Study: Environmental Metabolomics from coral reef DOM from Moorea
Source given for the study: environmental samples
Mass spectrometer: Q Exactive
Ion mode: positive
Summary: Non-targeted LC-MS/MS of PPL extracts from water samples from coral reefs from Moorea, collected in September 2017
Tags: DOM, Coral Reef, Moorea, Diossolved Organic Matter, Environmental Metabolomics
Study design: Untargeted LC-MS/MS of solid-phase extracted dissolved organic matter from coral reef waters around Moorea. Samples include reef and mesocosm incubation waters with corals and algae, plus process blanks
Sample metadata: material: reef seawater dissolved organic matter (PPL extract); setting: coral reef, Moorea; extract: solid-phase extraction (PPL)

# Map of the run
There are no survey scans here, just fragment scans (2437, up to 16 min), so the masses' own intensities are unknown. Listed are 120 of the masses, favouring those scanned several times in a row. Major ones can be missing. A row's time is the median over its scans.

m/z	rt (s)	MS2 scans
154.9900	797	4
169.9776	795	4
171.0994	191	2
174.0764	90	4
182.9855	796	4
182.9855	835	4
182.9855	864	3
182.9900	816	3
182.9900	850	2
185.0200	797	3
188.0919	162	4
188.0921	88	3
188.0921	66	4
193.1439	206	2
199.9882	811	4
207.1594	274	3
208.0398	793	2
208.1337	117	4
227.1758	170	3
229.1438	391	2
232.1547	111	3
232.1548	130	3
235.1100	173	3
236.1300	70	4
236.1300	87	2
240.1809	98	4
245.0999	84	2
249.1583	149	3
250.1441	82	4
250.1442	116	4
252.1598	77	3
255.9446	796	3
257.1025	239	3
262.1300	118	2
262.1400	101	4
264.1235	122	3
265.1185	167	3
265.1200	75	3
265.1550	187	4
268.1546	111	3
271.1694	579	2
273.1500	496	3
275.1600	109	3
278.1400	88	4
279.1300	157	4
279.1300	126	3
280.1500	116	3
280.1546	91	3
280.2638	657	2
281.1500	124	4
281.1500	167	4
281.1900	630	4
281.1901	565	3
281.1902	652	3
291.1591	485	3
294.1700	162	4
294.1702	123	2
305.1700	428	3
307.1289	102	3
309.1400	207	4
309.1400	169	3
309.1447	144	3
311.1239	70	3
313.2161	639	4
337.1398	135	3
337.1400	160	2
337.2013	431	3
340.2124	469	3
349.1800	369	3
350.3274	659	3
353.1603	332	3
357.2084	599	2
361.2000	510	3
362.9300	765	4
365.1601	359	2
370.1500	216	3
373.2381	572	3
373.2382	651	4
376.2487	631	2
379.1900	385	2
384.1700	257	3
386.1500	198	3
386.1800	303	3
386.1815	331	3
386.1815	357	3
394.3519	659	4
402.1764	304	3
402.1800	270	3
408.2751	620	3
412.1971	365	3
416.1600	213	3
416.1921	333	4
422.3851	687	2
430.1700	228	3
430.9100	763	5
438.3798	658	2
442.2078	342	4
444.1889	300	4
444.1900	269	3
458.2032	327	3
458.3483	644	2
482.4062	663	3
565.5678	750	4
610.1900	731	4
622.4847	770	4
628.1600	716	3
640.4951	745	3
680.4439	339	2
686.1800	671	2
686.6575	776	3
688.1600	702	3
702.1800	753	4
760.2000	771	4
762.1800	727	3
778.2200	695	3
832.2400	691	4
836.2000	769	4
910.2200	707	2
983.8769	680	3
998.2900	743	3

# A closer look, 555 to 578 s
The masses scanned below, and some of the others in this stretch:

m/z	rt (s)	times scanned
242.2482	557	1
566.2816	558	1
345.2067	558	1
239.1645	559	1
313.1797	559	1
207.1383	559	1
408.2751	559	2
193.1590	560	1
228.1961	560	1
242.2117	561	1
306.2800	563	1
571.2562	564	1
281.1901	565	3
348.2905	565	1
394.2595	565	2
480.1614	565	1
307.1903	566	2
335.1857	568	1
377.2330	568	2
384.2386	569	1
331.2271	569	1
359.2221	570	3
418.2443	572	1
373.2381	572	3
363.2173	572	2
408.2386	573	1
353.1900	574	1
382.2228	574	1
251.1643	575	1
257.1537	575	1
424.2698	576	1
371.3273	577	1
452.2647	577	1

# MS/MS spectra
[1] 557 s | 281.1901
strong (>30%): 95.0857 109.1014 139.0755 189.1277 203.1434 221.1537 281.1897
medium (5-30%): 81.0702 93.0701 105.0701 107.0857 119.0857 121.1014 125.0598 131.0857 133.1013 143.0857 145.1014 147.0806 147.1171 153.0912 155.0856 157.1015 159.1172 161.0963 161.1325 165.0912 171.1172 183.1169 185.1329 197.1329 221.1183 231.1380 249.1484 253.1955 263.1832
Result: Tentative composition C20H25O+.
Fragment ions: 281.1897 C20H25O+ (precursor) | 253.1955 C19H25+ | 203.1434 C14H19O+ | 197.1329 C15H17+ | 189.1277 C13H17O+ | 185.1329 C14H17+ | 183.1169 C14H15+ | 171.1172 C13H15+ | 161.1325 C12H17+ | 161.0963 C11H13O+ | 159.1172 C12H15+ | 157.1015 C12H13+ | 155.0856 C12H11+ | 147.1171 C11H15+ | 147.0806 C10H11O+ | 143.0857 C11H11+ | 133.1013 C10H13+ | 131.0857 C10H11+ | 121.1014 C9H13+ | 119.0857 C9H11+ | 109.1014 C8H13+ | 107.0857 C8H11+ | 105.0701 C8H9+ | 95.0857 C7H11+ | 93.0701 C7H9+ | 81.0702 C6H9+

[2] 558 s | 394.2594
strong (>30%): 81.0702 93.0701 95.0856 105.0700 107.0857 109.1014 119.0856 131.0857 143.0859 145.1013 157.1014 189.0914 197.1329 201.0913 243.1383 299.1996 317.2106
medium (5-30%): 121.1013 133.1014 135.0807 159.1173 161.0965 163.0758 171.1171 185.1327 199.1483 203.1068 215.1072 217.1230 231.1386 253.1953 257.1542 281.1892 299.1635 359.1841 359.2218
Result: C22H36NO5+; most likely C22H32O5 as [M+NH4]+. No structure assigned.
Fragment ions: 359.2218 C22H31O4+ | 317.2106 C20H29O3+ | 253.1953 C19H25+ | 231.1386 C15H19O2+ | 217.1230 C14H17O2+ | 215.1072 C14H15O2+ | 203.1068 C13H15O2+ | 201.0913 C13H13O2+ | 199.1483 C15H19+ | 197.1329 C15H17+ | 189.0914 C12H13O2+ | 185.1327 C14H17+ | 171.1171 C13H15+ | 163.0758 C10H11O2+ | 161.0965 C11H13O+ | 159.1173 C12H15+ | 157.1014 C12H13+ | 143.0859 C11H11+ | 135.0807 C9H11O+ | 133.1014 C10H13+ | 131.0857 C10H11+ | 121.1013 C9H13+ | 119.0856 C9H11+ | 109.1014 C8H13+ | 107.0857 C8H11+ | 105.0700 C8H9+ | 95.0856 C7H11+ | 93.0701 C7H9+ | 81.0702 C6H9+

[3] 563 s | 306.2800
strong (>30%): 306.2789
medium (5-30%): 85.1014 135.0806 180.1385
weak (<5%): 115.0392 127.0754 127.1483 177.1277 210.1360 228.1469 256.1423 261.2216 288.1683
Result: C20H36NO+; most likely C20H35NO as [M+H]+. No structure assigned.
Fragment ions: 306.2789 C20H36NO+ (precursor) | 261.2216 C18H29O+ | 180.1385 C11H18NO+ | 177.1277 C12H17O+ | 135.0806 C9H11O+ | 127.1483 C9H19+ | 85.1014 C6H13+

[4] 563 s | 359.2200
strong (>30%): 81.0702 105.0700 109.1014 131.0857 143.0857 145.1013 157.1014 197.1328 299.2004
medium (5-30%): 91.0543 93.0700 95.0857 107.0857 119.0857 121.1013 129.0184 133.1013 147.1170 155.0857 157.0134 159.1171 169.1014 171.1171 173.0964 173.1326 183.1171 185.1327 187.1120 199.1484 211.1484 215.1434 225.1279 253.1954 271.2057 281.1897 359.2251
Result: Fragments with one fitting formula: 173.1326 C13H17+, 171.1171 C13H15+, 169.1014 C13H13+, 159.1171 C12H15+, 157.1014 C12H13+, 157.0134 C6H5O5+, 155.0857 C12H11+, 147.1170 C11H15+, 143.0857 C11H11+, 133.1013 C10H13+, 131.0857 C10H11+, 129.0184 C5H5O4+, 121.1013 C9H13+, 119.0857 C9H11+, 109.1014 C8H13+, 107.0857 C8H11+, 105.0700 C8H9+, 95.0857 C7H11+, 93.0700 C7H9+, 91.0543 C7H7+, 81.0702 C6H9+. Commonly read as 91.0543 (benzyl or tropylium), though other structures fit. Ranked ion formulas (unconfirmed): C20H32NaO4+ 0.16.

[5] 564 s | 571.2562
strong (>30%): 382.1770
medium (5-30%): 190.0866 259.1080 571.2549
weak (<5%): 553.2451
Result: C32H35N4O6+; most likely C32H34N4O6 as [M+H]+. No structure assigned.
Fragment ions: 571.2549 C32H35N4O6+ (precursor) | 553.2451 C32H33N4O5+ | 382.1770 C21H24N3O4+ | 259.1080 C14H15N2O3+ | 190.0866 C11H12NO2+

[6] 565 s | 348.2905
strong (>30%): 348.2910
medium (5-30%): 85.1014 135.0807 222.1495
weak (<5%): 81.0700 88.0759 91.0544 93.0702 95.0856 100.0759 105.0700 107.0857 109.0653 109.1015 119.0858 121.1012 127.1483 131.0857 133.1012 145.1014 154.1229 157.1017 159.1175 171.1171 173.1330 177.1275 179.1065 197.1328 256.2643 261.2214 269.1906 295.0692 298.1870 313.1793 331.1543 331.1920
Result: Ion formula C22H38NO2+; adduct and structure open. Likely class: Benzene and substituted derivatives.
Fragment ions: 348.2910 C22H38NO2+ (precursor) | 261.2214 C18H29O+ | 256.2643 C16H34NO+ | 222.1495 C13H20NO2+ | 179.1065 C11H15O2+ | 177.1275 C12H17O+ | 173.1330 C13H17+ | 171.1171 C13H15+ | 159.1175 C12H15+ | 157.1017 C12H13+ | 154.1229 C9H16NO+ | 135.0807 C9H11O+ | 133.1012 C10H13+ | 131.0857 C10H11+ | 127.1483 C9H19+ | 121.1012 C9H13+ | 119.0858 C9H11+ | 109.1015 C8H13+ | 109.0653 C7H9O+ | 107.0857 C8H11+ | 105.0700 C8H9+ | 100.0759 C5H10NO+ | 95.0856 C7H11+ | 93.0702 C7H9+ | 91.0544 C7H7+ | 88.0759 C4H10NO+ | 85.1014 C6H13+ | 81.0700 C6H9+

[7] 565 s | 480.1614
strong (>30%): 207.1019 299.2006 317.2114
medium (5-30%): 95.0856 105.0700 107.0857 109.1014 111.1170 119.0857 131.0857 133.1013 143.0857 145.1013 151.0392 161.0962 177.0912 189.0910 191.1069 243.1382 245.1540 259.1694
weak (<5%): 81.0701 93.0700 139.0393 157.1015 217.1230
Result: Fragments with one fitting formula: 143.0857 C11H11+, 133.1013 C10H13+, 131.0857 C10H11+, 119.0857 C9H11+, 111.1170 C8H15+, 109.1014 C8H13+, 107.0857 C8H11+, 105.0700 C8H9+, 95.0856 C7H11+.

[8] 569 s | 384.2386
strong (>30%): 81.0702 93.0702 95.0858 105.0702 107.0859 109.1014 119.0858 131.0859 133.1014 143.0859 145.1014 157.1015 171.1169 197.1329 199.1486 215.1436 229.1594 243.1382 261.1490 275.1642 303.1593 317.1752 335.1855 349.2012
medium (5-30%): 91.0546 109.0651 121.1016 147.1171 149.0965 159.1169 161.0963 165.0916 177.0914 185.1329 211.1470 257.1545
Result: C20H34NO6+; most likely C20H30O6 as [M+NH4]+. No structure assigned.
Fragment ions: 349.2012 C20H29O5+ | 335.1855 C19H27O5+ | 317.1752 C19H25O4+ | 303.1593 C18H23O4+ | 275.1642 C17H23O3+ | 257.1545 C17H21O2+ | 199.1486 C15H19+ | 197.1329 C15H17+ | 185.1329 C14H17+ | 177.0914 C11H13O2+ | 171.1169 C13H15+ | 165.0916 C10H13O2+ | 161.0963 C11H13O+ | 159.1169 C12H15+ | 157.1015 C12H13+ | 149.0965 C10H13O+ | 147.1171 C11H15+ | 143.0859 C11H11+ | 133.1014 C10H13+ | 131.0859 C10H11+ | 121.1016 C9H13+ | 119.0858 C9H11+ | 109.1014 C8H13+ | 109.0651 C7H9O+ | 107.0859 C8H11+ | 105.0702 C8H9+ | 95.0858 C7H11+ | 93.0702 C7H9+ | 91.0546 C7H7+ | 81.0702 C6H9+

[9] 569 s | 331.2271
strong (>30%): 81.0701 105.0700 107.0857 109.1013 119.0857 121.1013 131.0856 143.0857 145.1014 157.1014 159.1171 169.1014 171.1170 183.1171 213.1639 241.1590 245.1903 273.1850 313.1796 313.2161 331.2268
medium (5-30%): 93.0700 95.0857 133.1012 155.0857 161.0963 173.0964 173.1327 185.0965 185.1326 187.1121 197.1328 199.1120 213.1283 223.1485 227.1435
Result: Tentative composition C21H31O3+.
Fragment ions: 331.2268 C21H31O3+ (precursor) | 313.2161 C21H29O2+ | 273.1850 C18H25O2+ | 245.1903 C17H25O+ | 241.1590 C17H21O+ | 227.1435 C16H19O+ | 213.1639 C16H21+ | 213.1283 C15H17O+ | 199.1120 C14H15O+ | 197.1328 C15H17+ | 187.1121 C13H15O+ | 185.1326 C14H17+ | 185.0965 C13H13O+ | 183.1171 C14H15+ | 173.1327 C13H17+ | 173.0964 C12H13O+ | 171.1170 C13H15+ | 169.1014 C13H13+ | 161.0963 C11H13O+ | 159.1171 C12H15+ | 157.1014 C12H13+ | 155.0857 C12H11+ | 143.0857 C11H11+ | 133.1012 C10H13+ | 131.0856 C10H11+ | 121.1013 C9H13+ | 119.0857 C9H11+ | 109.1013 C8H13+ | 107.0857 C8H11+ | 105.0700 C8H9+ | 95.0857 C7H11+ | 93.0700 C7H9+ | 81.0701 C6H9+

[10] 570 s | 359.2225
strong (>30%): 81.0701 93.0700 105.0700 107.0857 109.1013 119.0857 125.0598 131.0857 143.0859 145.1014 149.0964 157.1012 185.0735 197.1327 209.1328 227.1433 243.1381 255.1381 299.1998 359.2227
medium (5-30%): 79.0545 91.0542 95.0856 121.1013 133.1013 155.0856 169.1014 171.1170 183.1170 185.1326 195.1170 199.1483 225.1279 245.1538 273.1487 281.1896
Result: Ion formula C22H31O4+; adduct and structure open.
Chance of each structure for C22H30O4 [M+H]+: Canrenoic acid, CC12CCC(=O)C=C1C=CC1C2CCC2(C)C1CCC2(O)CCC(=O)O, p=16% | Indoxamycin D, CC=C(CO)C1OC2C(C)=CC(C)(C=CC(=O)O)C3C(C)=CC1(C)C23C, p=7% | Indoxamycin F, C=C1C(O)C(C)(C=CC(=O)O)C2C(C)=CC3(C)C(C(C)=CC)OC1C23C, p=7% | Indoxamycin C, CC=C(C)C1OC2C(CO)=CC(C)(C=CC(=O)O)C3C(C)=CC1(C)C23C, p=6% | Indoxamycin B, CC=C(C)C1OC2C(C)=CC(C=CC(=O)O)(CO)C3C(C)=CC1(C)C23C, p=5% | none of these, p=59%
Fragment ions: 359.2227 C22H31O4+ (precursor) | 281.1896 C20H25O+ | 273.1487 C17H21O3+ | 255.1381 C17H19O2+ | 245.1538 C16H21O2+ | 243.1381 C16H19O2+ | 227.1433 C16H19O+ | 225.1279 C16H17O+ | 209.1328 C16H17+ | 199.1483 C15H19+ | 197.1327 C15H17+ | 195.1170 C15H15+ | 185.1326 C14H17+ | 183.1170 C14H15+ | 171.1170 C13H15+ | 169.1014 C13H13+ | 157.1012 C12H13+ | 155.0856 C12H11+ | 149.0964 C10H13O+ | 143.0859 C11H11+ | 133.1013 C10H13+ | 131.0857 C10H11+ | 125.0598 C7H9O2+ | 121.1013 C9H13+ | 119.0857 C9H11+ | 109.1013 C8H13+ | 107.0857 C8H11+ | 105.0700 C8H9+ | 95.0856 C7H11+ | 93.0700 C7H9+ | 91.0542 C7H7+ | 81.0701 C6H9+ | 79.0545 C6H7+

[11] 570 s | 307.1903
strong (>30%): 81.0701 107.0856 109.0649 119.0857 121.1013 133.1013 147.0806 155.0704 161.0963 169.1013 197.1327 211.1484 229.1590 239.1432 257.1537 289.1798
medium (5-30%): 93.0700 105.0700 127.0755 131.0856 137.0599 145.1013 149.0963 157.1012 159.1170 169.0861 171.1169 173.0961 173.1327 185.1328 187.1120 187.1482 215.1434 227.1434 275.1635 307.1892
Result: Tentative composition C18H27O4+.
Fragment ions: 307.1892 C18H27O4+ (precursor) | 289.1798 C18H25O3+ | 257.1537 C17H21O2+ | 239.1432 C17H19O+ | 229.1590 C16H21O+ | 227.1434 C16H19O+ | 215.1434 C15H19O+ | 211.1484 C16H19+ | 197.1327 C15H17+ | 187.1482 C14H19+ | 187.1120 C13H15O+ | 185.1328 C14H17+ | 173.1327 C13H17+ | 173.0961 C12H13O+ | 171.1169 C13H15+ | 169.0861 C9H13O3+ | 161.0963 C11H13O+ | 159.1170 C12H15+ | 157.1012 C12H13+ | 155.0704 C8H11O3+ | 149.0963 C10H13O+ | 147.0806 C10H11O+ | 137.0599 C8H9O2+ | 133.1013 C10H13+ | 131.0856 C10H11+ | 127.0755 C7H11O2+ | 121.1013 C9H13+ | 119.0857 C9H11+ | 109.0649 C7H9O+ | 107.0856 C8H11+ | 105.0700 C8H9+ | 93.0700 C7H9+ | 81.0701 C6H9+

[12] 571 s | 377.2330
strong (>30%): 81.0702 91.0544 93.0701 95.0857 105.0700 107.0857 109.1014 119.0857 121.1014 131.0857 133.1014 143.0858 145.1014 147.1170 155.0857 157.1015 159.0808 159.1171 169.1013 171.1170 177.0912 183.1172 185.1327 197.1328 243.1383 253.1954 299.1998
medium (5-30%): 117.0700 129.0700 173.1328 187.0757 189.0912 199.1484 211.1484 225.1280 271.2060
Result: This mass peaks at the same time as that of scan 2, and together they fit one molecule, C22H32O5, as [M+NH4]+ there and [M+H]+ here. That would make the ion C22H33O5+.
Fragment ions: 271.2060 C19H27O+ | 253.1954 C19H25+ | 243.1383 C16H19O2+ | 211.1484 C16H19+ | 199.1484 C15H19+ | 197.1328 C15H17+ | 189.0912 C12H13O2+ | 187.0757 C12H11O2+ | 185.1327 C14H17+ | 183.1172 C14H15+ | 177.0912 C11H13O2+ | 173.1328 C13H17+ | 171.1170 C13H15+ | 169.1013 C13H13+ | 159.1171 C12H15+ | 159.0808 C11H11O+ | 157.1015 C12H13+ | 155.0857 C12H11+ | 147.1170 C11H15+ | 143.0858 C11H11+ | 133.1014 C10H13+ | 131.0857 C10H11+ | 129.0700 C10H9+ | 121.1014 C9H13+ | 119.0857 C9H11+ | 117.0700 C9H9+ | 109.1014 C8H13+ | 107.0857 C8H11+ | 105.0700 C8H9+ | 95.0857 C7H11+ | 93.0701 C7H9+ | 91.0544 C7H7+ | 81.0702 C6H9+

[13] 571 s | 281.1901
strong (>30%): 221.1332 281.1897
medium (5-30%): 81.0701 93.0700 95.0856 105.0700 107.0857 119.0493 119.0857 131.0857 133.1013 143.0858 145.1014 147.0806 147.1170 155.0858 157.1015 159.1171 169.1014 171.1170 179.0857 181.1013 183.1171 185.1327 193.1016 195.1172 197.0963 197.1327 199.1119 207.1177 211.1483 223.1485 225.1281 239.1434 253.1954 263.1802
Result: Ion formula C20H25O+; adduct and structure open.
Fragment ions: 281.1897 C20H25O+ (precursor) | 263.1802 C20H23+ | 253.1954 C19H25+ | 239.1434 C17H19O+ | 225.1281 C16H17O+ | 223.1485 C17H19+ | 221.1332 C17H17+ | 211.1483 C16H19+ | 207.1177 C16H15+ | 199.1119 C14H15O+ | 197.1327 C15H17+ | 197.0963 C14H13O+ | 195.1172 C15H15+ | 193.1016 C15H13+ | 185.1327 C14H17+ | 183.1171 C14H15+ | 181.1013 C14H13+ | 179.0857 C14H11+ | 171.1170 C13H15+ | 169.1014 C13H13+ | 159.1171 C12H15+ | 157.1015 C12H13+ | 155.0858 C12H11+ | 147.1170 C11H15+ | 147.0806 C10H11O+ | 143.0858 C11H11+ | 133.1013 C10H13+ | 131.0857 C10H11+ | 119.0857 C9H11+ | 119.0493 C8H7O+ | 107.0857 C8H11+ | 105.0700 C8H9+ | 95.0856 C7H11+ | 93.0700 C7H9+ | 81.0701 C6H9+

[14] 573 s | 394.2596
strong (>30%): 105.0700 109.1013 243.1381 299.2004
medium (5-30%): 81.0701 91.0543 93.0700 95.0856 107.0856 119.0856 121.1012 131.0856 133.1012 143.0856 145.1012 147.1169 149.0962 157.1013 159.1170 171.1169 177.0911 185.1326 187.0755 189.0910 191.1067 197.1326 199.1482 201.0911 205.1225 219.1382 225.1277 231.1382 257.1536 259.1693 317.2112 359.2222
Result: C22H36NO5+; most likely C22H32O5 as [M+NH4]+. No structure assigned.
Fragment ions: 359.2222 C22H31O4+ | 317.2112 C20H29O3+ | 299.2004 C20H27O2+ | 259.1693 C17H23O2+ | 231.1382 C15H19O2+ | 219.1382 C14H19O2+ | 205.1225 C13H17O2+ | 201.0911 C13H13O2+ | 199.1482 C15H19+ | 197.1326 C15H17+ | 191.1067 C12H15O2+ | 189.0910 C12H13O2+ | 187.0755 C12H11O2+ | 185.1326 C14H17+ | 177.0911 C11H13O2+ | 171.1169 C13H15+ | 159.1170 C12H15+ | 157.1013 C12H13+ | 149.0962 C10H13O+ | 147.1169 C11H15+ | 143.0856 C11H11+ | 133.1012 C10H13+ | 131.0856 C10H11+ | 121.1012 C9H13+ | 119.0856 C9H11+ | 109.1013 C8H13+ | 107.0856 C8H11+ | 105.0700 C8H9+ | 95.0856 C7H11+ | 93.0700 C7H9+ | 91.0543 C7H7+ | 81.0701 C6H9+

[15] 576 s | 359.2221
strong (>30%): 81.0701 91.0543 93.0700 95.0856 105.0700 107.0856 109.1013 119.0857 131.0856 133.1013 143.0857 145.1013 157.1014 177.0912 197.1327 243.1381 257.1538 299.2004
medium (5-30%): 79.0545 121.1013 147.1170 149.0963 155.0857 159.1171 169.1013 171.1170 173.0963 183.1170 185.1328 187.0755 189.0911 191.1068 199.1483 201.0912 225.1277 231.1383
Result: Ion formula C22H31O4+; adduct and structure open.
Fragment ions: 299.2004 C20H27O2+ | 257.1538 C17H21O2+ | 243.1381 C16H19O2+ | 231.1383 C15H19O2+ | 225.1277 C16H17O+ | 201.0912 C13H13O2+ | 199.1483 C15H19+ | 197.1327 C15H17+ | 191.1068 C12H15O2+ | 189.0911 C12H13O2+ | 187.0755 C12H11O2+ | 185.1328 C14H17+ | 183.1170 C14H15+ | 177.0912 C11H13O2+ | 173.0963 C12H13O+ | 171.1170 C13H15+ | 169.1013 C13H13+ | 159.1171 C12H15+ | 157.1014 C12H13+ | 155.0857 C12H11+ | 149.0963 C10H13O+ | 147.1170 C11H15+ | 143.0857 C11H11+ | 133.1013 C10H13+ | 131.0856 C10H11+ | 121.1013 C9H13+ | 119.0857 C9H11+ | 109.1013 C8H13+ | 107.0856 C8H11+ | 105.0700 C8H9+ | 95.0856 C7H11+ | 93.0700 C7H9+ | 91.0543 C7H7+ | 81.0701 C6H9+ | 79.0545 C6H7+

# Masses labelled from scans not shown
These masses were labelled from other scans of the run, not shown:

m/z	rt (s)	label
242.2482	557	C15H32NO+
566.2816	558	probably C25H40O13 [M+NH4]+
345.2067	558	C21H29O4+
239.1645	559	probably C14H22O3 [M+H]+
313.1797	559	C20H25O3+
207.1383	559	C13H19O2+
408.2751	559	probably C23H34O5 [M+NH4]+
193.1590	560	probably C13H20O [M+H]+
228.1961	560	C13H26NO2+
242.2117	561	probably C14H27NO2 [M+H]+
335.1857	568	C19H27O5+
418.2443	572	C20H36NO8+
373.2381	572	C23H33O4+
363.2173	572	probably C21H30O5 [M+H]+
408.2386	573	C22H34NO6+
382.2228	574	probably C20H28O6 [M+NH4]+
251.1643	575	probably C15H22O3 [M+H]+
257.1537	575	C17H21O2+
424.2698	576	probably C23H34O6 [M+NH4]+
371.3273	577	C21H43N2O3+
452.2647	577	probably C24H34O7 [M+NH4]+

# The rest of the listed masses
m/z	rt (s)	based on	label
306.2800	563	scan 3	probably C20H35NO [M+H]+
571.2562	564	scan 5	probably C32H34N4O6 [M+H]+
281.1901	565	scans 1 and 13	tentatively C20H25O+
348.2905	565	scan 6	C22H38NO2+
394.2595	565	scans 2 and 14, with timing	probably [M+NH4]+ of the molecule that gives 377.2330 (C22H32O5)
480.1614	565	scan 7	not assigned
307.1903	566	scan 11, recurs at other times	tentatively C18H27O4+ (perhaps background, or a peak's tail)
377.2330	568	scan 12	probably C22H32O5 [M+H]+
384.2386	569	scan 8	probably C20H30O6 [M+NH4]+
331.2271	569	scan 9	tentatively C21H31O3+
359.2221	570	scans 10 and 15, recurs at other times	C22H31O4+ (perhaps background, or a peak's tail)
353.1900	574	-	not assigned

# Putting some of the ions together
- At 568 s, 2 masses probably come from one molecule, C22H32O5: 377.2330 [M+H]+ and 394.2595 [M+NH4]+.